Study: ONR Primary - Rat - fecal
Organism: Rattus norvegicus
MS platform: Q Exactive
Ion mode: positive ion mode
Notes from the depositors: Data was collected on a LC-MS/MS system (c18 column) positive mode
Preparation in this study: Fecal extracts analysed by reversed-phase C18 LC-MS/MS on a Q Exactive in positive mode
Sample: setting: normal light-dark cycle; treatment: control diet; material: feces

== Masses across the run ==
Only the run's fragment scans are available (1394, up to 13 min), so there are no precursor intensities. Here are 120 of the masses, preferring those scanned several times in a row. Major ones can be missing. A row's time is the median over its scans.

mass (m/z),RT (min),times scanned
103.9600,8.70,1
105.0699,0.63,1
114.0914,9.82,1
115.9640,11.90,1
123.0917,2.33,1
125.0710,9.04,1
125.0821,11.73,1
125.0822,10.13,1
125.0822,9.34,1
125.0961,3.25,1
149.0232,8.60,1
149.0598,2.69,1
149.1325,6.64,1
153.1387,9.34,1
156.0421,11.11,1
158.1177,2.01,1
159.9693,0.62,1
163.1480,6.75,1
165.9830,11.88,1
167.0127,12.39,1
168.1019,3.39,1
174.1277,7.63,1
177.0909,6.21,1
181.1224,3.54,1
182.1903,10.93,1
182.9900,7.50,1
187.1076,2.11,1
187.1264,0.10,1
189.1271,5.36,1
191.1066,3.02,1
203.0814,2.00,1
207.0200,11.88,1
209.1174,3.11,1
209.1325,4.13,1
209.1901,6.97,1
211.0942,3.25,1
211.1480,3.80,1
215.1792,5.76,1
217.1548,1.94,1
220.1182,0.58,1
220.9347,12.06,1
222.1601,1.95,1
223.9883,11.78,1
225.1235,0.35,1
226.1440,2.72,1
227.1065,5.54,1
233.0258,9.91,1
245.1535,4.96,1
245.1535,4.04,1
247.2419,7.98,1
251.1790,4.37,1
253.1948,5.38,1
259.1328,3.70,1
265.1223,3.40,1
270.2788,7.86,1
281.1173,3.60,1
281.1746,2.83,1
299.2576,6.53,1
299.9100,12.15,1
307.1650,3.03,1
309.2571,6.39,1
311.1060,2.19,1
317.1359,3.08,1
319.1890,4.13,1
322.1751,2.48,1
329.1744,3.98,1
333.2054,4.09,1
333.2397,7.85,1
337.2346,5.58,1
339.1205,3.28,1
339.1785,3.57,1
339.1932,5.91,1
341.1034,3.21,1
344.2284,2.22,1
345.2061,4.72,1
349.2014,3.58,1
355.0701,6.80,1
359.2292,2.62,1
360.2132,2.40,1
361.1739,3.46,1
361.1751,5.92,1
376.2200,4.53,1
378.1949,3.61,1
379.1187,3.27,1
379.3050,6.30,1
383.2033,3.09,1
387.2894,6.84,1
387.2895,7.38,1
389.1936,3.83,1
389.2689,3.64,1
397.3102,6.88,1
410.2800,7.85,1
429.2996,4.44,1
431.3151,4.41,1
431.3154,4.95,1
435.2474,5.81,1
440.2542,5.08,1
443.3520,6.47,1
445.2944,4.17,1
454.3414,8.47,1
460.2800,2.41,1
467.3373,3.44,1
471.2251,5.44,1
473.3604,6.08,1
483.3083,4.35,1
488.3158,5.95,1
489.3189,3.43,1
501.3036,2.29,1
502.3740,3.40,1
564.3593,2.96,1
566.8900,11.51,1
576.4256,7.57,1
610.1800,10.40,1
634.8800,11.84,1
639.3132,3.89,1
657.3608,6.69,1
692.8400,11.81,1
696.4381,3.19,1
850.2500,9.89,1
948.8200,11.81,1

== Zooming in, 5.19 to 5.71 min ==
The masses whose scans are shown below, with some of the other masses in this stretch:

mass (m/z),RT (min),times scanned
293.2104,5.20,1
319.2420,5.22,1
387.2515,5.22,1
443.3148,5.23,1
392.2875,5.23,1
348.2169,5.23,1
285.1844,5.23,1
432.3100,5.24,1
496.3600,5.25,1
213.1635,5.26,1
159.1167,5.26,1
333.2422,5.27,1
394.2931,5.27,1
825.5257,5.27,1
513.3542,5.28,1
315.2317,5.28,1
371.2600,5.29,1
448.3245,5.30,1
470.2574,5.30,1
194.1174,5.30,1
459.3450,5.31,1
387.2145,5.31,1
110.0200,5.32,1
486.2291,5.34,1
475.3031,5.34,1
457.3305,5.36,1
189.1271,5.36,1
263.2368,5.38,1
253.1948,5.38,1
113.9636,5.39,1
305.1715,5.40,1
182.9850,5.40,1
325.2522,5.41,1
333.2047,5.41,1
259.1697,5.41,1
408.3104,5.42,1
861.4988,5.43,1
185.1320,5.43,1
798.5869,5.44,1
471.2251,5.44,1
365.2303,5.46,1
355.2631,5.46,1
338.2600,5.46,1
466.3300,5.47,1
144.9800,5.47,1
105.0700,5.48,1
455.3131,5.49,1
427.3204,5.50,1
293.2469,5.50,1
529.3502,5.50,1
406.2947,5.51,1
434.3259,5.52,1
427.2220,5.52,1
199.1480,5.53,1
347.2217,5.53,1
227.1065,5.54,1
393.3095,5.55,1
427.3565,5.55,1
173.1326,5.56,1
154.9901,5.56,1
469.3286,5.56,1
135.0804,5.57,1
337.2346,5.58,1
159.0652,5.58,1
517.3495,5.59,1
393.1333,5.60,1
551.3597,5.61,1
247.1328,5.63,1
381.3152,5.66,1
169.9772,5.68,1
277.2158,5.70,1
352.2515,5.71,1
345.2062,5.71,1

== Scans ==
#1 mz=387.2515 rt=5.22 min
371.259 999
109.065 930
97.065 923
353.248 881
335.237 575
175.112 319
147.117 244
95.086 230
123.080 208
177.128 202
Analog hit: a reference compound | CC(CCC(=O)O)C1CCC2C3CC(=O)C4CC(=O)CCC4(C)C3CCC12C | [M+H]+ | delta -2.0157 | -H2. Formula C24H34O4, [M+H]+. Treat the relationship as a lead only.
Fragment ions:
177.128: C12H17O+
175.112: C12H15O+
147.117: C11H15+
123.080: C8H11O+
95.086: C7H11+

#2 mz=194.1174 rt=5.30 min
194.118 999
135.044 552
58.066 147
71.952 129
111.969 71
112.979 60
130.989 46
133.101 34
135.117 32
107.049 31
C11H16NO2+; most likely C11H16NO2 as [M]+. No structure assigned. Estimated probability 0.80.
Possible structures for C11H16NO2 [M]+ (probability):
0.48 (4-carboxyphenyl)methyl-trimethylazanium, C[N+](C)(C)Cc1ccc(C(=O)O)cc1
0.03 (3-carboxyphenyl)methyl-trimethylazanium, C[N+](C)(C)Cc1cccc(C(=O)O)c1
0.49 not listed
Fragment ions:
194.118: C11H16NO2+ (precursor)
135.117: C10H15+ (CHNO2 lost)
135.044: C8H7O2+ (C3H9N lost)
133.101: C10H13+ (CH3NO2 lost)
107.049: C7H7O+ (C4H9NO lost)
58.066: C3H8N+

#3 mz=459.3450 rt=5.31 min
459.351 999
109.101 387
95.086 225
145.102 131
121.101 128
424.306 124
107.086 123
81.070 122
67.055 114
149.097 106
Fragments with one fitting formula: 149.097 C10H13O+, 145.102 C11H13+, 121.101 C9H13+, 109.101 C8H13+, 107.086 C8H11+, 95.086 C7H11+, 81.070 C6H9+, 67.055 C5H7+. Tentative formulas, best first: C29H47O4+ 0.22. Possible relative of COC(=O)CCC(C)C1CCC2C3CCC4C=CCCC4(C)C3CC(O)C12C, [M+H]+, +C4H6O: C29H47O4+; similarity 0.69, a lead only.

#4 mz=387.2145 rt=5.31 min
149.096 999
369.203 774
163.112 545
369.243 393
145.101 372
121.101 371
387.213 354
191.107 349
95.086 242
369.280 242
C21H32NaO5+; most likely C21H32O5 as [M+Na]+. No structure assigned. Estimated probability 0.95.
Possible structures for C21H32O5 [M+Na]+ (probability):
0.38 Tetrahydrocortisone, CC12CCC(O)CC1CCC1C2C(=O)CC2(C)C1CCC2(O)C(=O)CO
0.10 Tetrahydroaldosterone, CC12CCC(O)CC1CCC1C2C2CC3(C(O)O2)C(C(=O)CO)CCC13
0.04 Insignin A, CC(=O)C1COC(O)C2(O)C3CC=C4CC(O)CCC4(C)C3CCC12C
0.48 not listed
Fragment ions:
387.213: C21H32NaO5+ (precursor)
369.203: C21H30NaO4+ (H2O lost)
191.107: C12H15O2+
163.112: C11H15O+
149.096: C10H13O+
145.101: C11H13+
121.101: C9H13+
95.086: C7H11+

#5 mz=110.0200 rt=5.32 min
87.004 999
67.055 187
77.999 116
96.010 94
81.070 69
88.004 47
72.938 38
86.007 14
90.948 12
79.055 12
Not annotated.

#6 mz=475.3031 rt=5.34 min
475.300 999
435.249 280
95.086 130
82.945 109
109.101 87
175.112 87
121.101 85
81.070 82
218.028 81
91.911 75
Fragments with one fitting formula: 121.101 C9H13+, 109.101 C8H13+, 95.086 C7H11+, 81.070 C6H9+.

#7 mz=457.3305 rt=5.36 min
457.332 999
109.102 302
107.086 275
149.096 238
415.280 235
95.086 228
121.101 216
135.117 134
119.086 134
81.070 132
Composition C29H45O4+; not identified further. This scan alone may not settle the call. Estimated probability 0.95.
Fragment ions:
457.332: C29H45O4+ (precursor)
149.096: C10H13O+
135.117: C10H15+
121.101: C9H13+
119.086: C9H11+
109.102: C8H13+
107.086: C8H11+
95.086: C7H11+
81.070: C6H9+

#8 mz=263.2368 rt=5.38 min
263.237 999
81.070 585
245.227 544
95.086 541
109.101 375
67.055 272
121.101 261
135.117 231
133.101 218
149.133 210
Composition C18H31O+; not identified further. Estimated probability 1.00. Likely class: Fatty Acyls.
Fragment ions:
263.237: C18H31O+ (precursor)
245.227: C18H29+ (H2O lost)
149.133: C11H17+
135.117: C10H15+
133.101: C10H13+
121.101: C9H13+
109.101: C8H13+
95.086: C7H11+
81.070: C6H9+
67.055: C5H7+

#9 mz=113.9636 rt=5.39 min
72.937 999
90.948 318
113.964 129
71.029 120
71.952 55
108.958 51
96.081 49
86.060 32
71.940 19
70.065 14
Reads as iron adduct ion (FeC2H4NO+). Estimated probability 0.97.

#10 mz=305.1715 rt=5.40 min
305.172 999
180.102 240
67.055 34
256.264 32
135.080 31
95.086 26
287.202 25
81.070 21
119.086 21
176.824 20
Ion formula probably C16H26NaO4+. Another ion of the same compound would help confirm this.

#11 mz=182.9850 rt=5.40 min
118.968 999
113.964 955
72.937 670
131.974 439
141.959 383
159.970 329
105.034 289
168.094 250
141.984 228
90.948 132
Likely inorganic or metal-containing ion. Estimated probability 0.80.

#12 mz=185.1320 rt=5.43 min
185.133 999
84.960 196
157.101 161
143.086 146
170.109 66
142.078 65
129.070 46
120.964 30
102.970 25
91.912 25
Composition C14H17+; not identified further. Estimated probability 1.00.
Fragment ions:
185.133: C14H17+ (precursor)
170.109: C13H14+•
157.101: C12H13+ (C2H4 lost)
143.086: C11H11+ (C3H6 lost)
142.078: C11H10+•
129.070: C10H9+ (C4H8 lost)

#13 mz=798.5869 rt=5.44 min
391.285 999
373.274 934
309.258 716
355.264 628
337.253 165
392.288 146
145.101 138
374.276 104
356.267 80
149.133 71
Likely 12-Ketolithocholic acid, CC(CCC(=O)O)C1CCC2C3CCC4CC(O)CCC4(C)C3CC(=O)C12C or a close isomer (C24H38O4, [2M+NH4]+). Estimated probability 0.77. Likely class: Steroids and steroid derivatives. Another ion of the same compound would help confirm this.
Fragment ions:
391.285: C24H39O4+
373.274: C24H37O3+
355.264: C24H35O2+
337.253: C24H33O+
309.258: C23H33+
149.133: C11H17+
145.101: C11H13+

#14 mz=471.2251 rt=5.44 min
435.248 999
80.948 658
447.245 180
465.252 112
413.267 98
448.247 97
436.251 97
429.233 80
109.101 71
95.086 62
Mass differences fit HCl to 435.248. Fragments with one fitting formula: 109.101 C8H13+, 95.086 C7H11+.

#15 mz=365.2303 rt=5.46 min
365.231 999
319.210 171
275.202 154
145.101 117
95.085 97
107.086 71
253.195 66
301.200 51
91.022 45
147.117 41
Fragments with one fitting formula: 147.117 C11H15+, 145.101 C11H13+, 107.086 C8H11+, 95.085 C7H11+.

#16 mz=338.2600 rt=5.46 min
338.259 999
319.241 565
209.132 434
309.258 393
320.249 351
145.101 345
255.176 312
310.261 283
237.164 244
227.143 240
Mass differences fit H2O to 320.249. Fragments with one fitting formula: 145.101 C11H13+.

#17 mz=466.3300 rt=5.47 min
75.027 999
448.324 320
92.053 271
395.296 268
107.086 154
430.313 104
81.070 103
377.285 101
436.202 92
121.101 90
Fragments with one fitting formula: 121.101 C9H13+, 107.086 C8H11+, 81.070 C6H9+.

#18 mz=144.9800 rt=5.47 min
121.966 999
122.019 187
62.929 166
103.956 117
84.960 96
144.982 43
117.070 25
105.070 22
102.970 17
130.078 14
Likely inorganic or metal-containing ion. Estimated probability 0.80.

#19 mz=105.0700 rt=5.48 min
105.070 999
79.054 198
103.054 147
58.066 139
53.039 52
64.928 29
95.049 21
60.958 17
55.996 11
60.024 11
Composition C8H9+; not identified further. Possibly formed in the source.

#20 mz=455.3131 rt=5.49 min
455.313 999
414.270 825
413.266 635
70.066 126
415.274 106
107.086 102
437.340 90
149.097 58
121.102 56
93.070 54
Mass differences fit C3H6 to 413.266. Fragments with one fitting formula: 149.097 C10H13O+, 121.102 C9H13+, 107.086 C8H11+, 93.070 C7H9+, 70.066 C4H8N+.

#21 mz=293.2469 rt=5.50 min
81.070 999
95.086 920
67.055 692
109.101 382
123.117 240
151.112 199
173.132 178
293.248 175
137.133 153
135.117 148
A weak lead: FA 18:3 methyl ester, C19H32O2, [M+H]+. Estimated probability 0.58.
Fragment ions:
293.248: C19H33O2+ (precursor)
151.112: C10H15O+
137.133: C10H17+
135.117: C10H15+
123.117: C9H15+
109.101: C8H13+
95.086: C7H11+
81.070: C6H9+
67.055: C5H7+

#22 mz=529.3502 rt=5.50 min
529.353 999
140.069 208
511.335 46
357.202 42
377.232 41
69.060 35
Ion formula probably C30H50NaO6+.

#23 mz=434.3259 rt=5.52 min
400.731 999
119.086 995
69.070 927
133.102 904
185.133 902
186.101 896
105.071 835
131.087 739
C26H44NO4+; most likely C26H40O4 as [M+NH4]+. No structure assigned. Estimated probability 0.74.
Possible structures for C26H40O4 [M+NH4]+ (probability):
0.12 Plakortolide L, CC1(CCCCCCCCCCCCc2ccccc2)CC2(C)OC(=O)CC2OO1
0.04 Cc1cc(C)c(CCCCC2(OC=O)CC2)cc1CCCCCCC(C)(C)C(=O)O
0.04 Cc1cc(CCCCCCC(C)(C)C(=O)O)cc(CCCCC2(OC=O)CC2)c1C
0.03 Cc1cc(CCCCC2(OC=O)CC2)c(C)cc1CCCCCCC(C)(C)C(=O)O
0.77 not listed
Fragment ions:
185.133: C14H17+
133.102: C10H13+
131.087: C10H11+
119.086: C9H11+
105.071: C8H9+
69.070: C5H9+

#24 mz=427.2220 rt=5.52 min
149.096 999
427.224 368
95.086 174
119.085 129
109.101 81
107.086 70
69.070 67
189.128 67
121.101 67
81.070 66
Fragments with one fitting formula: 121.101 C9H13+, 119.085 C9H11+, 109.101 C8H13+, 107.086 C8H11+, 95.086 C7H11+, 81.070 C6H9+, 69.070 C5H9+. Tentative formulas, best first: C24H31N2O5+ 0.46.

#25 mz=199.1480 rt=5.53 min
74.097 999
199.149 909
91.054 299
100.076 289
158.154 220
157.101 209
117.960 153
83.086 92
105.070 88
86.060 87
Ion formula probably C15H19+.

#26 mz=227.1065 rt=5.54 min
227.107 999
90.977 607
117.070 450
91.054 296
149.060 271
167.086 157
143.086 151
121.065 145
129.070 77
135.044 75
Composition C15H15O2+; not identified further. Estimated probability 0.94.
Possible structures for C15H14O2 [M+H]+ (probability):
0.59 Pinosylvin methyl ether, COc1cc(O)cc(C=Cc2ccccc2)c1
0.41 not listed
Fragment ions:
227.107: C15H15O2+ (precursor)
167.086: C13H11+ (C2H4O2 lost)
149.060: C9H9O2+ (C6H6 lost)
143.086: C11H11+ (C4H4O2 lost)
135.044: C8H7O2+ (C7H8 lost)
129.070: C10H9+ (C5H6O2 lost)
121.065: C8H9O+
117.070: C9H9+
91.054: C7H7+

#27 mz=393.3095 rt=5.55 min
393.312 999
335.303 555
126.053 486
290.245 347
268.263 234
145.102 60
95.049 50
Likely Myristamidopropyl betaine, CCCCCCCCCCCCCC(=O)NCCC[N+](C)(C)CC(=O)[O-] or a close isomer (C21H42N2O3, [M+Na]+). Estimated probability 0.74. Likely class: Carboxylic acids and derivatives.
Fragment ions:
393.312: C21H42N2NaO3+ (precursor)
335.303: C19H40N2NaO+ (C2H2O2 lost)
290.245: C17H33NNaO+
268.263: C17H34NO+
145.102: C11H13+
126.053: C4H9NNaO2+
95.049: C6H7O+

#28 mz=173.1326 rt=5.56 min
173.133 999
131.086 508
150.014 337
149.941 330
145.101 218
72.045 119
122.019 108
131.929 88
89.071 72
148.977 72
Composition C13H17+; not identified further. This scan alone may not settle the call.

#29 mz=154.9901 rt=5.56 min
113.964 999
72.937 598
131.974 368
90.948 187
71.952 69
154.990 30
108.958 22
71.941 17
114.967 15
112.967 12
Likely inorganic or metal-containing ion. Estimated probability 0.80.

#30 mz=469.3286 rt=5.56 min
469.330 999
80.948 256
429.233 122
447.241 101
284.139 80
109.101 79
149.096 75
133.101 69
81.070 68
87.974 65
Ion formula probably C30H45O4+. This scan alone may not settle the call.

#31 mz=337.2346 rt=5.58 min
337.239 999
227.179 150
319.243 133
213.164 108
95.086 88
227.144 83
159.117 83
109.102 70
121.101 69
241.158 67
Ion formula probably C20H33O4+. Estimated probability 0.71.
Fragment ions:
337.239: C20H33O4+ (precursor)
241.158: C17H21O+
227.179: C17H23+
159.117: C12H15+
121.101: C9H13+
109.102: C8H13+
95.086: C7H11+

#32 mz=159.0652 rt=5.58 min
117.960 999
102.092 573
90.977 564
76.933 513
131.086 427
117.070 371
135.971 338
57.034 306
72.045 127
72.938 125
Likely inorganic or metal-containing ion. This scan alone may not settle the call. Estimated probability 0.78.

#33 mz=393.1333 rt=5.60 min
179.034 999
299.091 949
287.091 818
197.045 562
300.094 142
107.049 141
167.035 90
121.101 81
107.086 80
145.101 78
C23H21O6+; most likely C23H20O6 as [M+H]+. No structure assigned. Estimated probability 0.98.
Possible structures for C23H20O6 [M+H]+ (probability):
0.17 COc1cc(O)c(Cc2ccccc2O)c(O)c1C(=O)C=Cc1ccc(O)cc1
0.14 methylphelligrin A, COc1cc2c(c(O)c1Cc1ccccc1O)C(=O)CC(c1ccc(O)cc1)O2
0.11 Methylphelligrin B, COc1cc(O)c2c(c1Cc1ccccc1O)OC(c1ccc(O)cc1)CC2=O
0.10 COc1cc(O)c(Cc2ccccc2O)c2c1C(=O)CC(c1ccc(O)cc1)O2 (in silico)
0.48 not listed
Fragment ions:
299.091: C17H15O5+ (C6H6O lost)
287.091: C16H15O5+
197.045: C9H9O5+
179.034: C9H7O4+
145.101: C11H13+
121.101: C9H13+
107.086: C8H11+
107.049: C7H7O+

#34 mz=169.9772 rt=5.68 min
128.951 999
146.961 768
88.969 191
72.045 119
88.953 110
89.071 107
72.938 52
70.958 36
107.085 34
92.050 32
Likely inorganic or metal-containing ion. Estimated probability 0.80.

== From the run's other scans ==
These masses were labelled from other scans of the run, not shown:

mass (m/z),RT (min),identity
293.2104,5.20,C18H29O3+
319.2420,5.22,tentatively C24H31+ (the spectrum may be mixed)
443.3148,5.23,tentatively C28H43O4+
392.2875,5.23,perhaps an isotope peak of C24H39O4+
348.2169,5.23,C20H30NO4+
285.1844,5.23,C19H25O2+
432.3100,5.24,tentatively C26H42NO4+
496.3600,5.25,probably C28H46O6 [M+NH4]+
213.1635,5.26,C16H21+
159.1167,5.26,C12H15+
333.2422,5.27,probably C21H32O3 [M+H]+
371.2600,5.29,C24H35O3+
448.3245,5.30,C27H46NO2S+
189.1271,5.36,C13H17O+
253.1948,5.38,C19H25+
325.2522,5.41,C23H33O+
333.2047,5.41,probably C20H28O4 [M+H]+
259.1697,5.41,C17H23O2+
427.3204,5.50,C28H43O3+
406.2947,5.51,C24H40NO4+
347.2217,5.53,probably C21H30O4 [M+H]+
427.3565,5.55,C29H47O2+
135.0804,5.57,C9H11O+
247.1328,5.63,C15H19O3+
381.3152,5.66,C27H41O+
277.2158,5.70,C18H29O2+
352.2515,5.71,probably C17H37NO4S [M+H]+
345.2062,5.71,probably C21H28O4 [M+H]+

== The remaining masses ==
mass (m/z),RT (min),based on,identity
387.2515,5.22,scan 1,probably C24H34O4 [M+H]+
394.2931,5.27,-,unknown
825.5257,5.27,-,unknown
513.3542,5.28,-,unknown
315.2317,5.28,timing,probably [M+H-H2O]+ of the molecule that gives 333.2422 (C21H32O3)
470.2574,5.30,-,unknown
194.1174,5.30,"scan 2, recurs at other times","probably C11H16NO2 [M]+ (perhaps background, or a peak's tail)"
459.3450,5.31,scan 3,unknown
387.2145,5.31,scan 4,probably C21H32O5 [M+Na]+
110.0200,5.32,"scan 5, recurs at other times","unknown (perhaps background, or a peak's tail)"
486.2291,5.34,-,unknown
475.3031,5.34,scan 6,unknown
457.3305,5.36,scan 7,probably C29H45O4+
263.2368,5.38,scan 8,C18H31O+
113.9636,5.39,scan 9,probably an iron adduct ion
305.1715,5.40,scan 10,tentatively C16H26NaO4+
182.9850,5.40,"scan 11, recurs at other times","probably an inorganic or metal-containing ion (perhaps background, or a peak's tail)"
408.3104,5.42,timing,probably [M+NH4]+ of the molecule that gives 798.5869 (likely 12-Ketolithocholic acid or an isomer)
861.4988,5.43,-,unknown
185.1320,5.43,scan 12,C14H17+
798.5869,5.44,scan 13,"likely 12-Ketolithocholic acid or an isomer, C24H38O4 [2M+NH4]+"
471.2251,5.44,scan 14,unknown
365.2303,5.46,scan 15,unknown
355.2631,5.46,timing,probably [M+H-2H2O]+ of the molecule that gives 798.5869 (likely 12-Ketolithocholic acid or an isomer)
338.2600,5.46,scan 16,unknown
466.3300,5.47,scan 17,unknown
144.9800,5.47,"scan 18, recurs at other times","probably an inorganic or metal-containing ion (perhaps background, or a peak's tail)"
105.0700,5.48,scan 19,probably C8H9+
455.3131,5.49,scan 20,unknown
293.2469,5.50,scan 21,"tentatively FA 18:3 methyl ester, C19H32O2 [M+H]+"
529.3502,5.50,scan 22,tentatively C30H50NaO6+
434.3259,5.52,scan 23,probably C26H40O4 [M+NH4]+
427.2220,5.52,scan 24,unknown
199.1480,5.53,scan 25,tentatively C15H19+
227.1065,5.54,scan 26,C15H15O2+
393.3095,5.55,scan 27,"likely Myristamidopropyl betaine or an isomer, C21H42N2O3 [M+Na]+, usually a lab contaminant"
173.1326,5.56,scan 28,probably C13H17+
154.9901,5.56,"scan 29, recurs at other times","probably an inorganic or metal-containing ion (perhaps background, or a peak's tail)"
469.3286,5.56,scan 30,tentatively C30H45O4+
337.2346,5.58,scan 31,tentatively C20H33O4+
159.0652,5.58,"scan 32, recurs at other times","probably an inorganic or metal-containing ion (perhaps background, or a peak's tail)"
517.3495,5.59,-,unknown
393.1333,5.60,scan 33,probably C23H20O6 [M+H]+
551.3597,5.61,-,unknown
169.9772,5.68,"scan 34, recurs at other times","probably an inorganic or metal-containing ion (perhaps background, or a peak's tail)"

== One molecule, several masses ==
- At 5.27 min, 2 masses probably come from one molecule, C21H32O3: 333.2422 [M+H]+ and 315.2317 [M+H-H2O]+.
- At 5.44 min, 3 masses probably come from one molecule, likely 12-Ketolithocholic acid or an isomer (C24H38O4): 798.5869 [2M+NH4]+, 408.3104 [M+NH4]+ and 355.2631 [M+H-2H2O]+.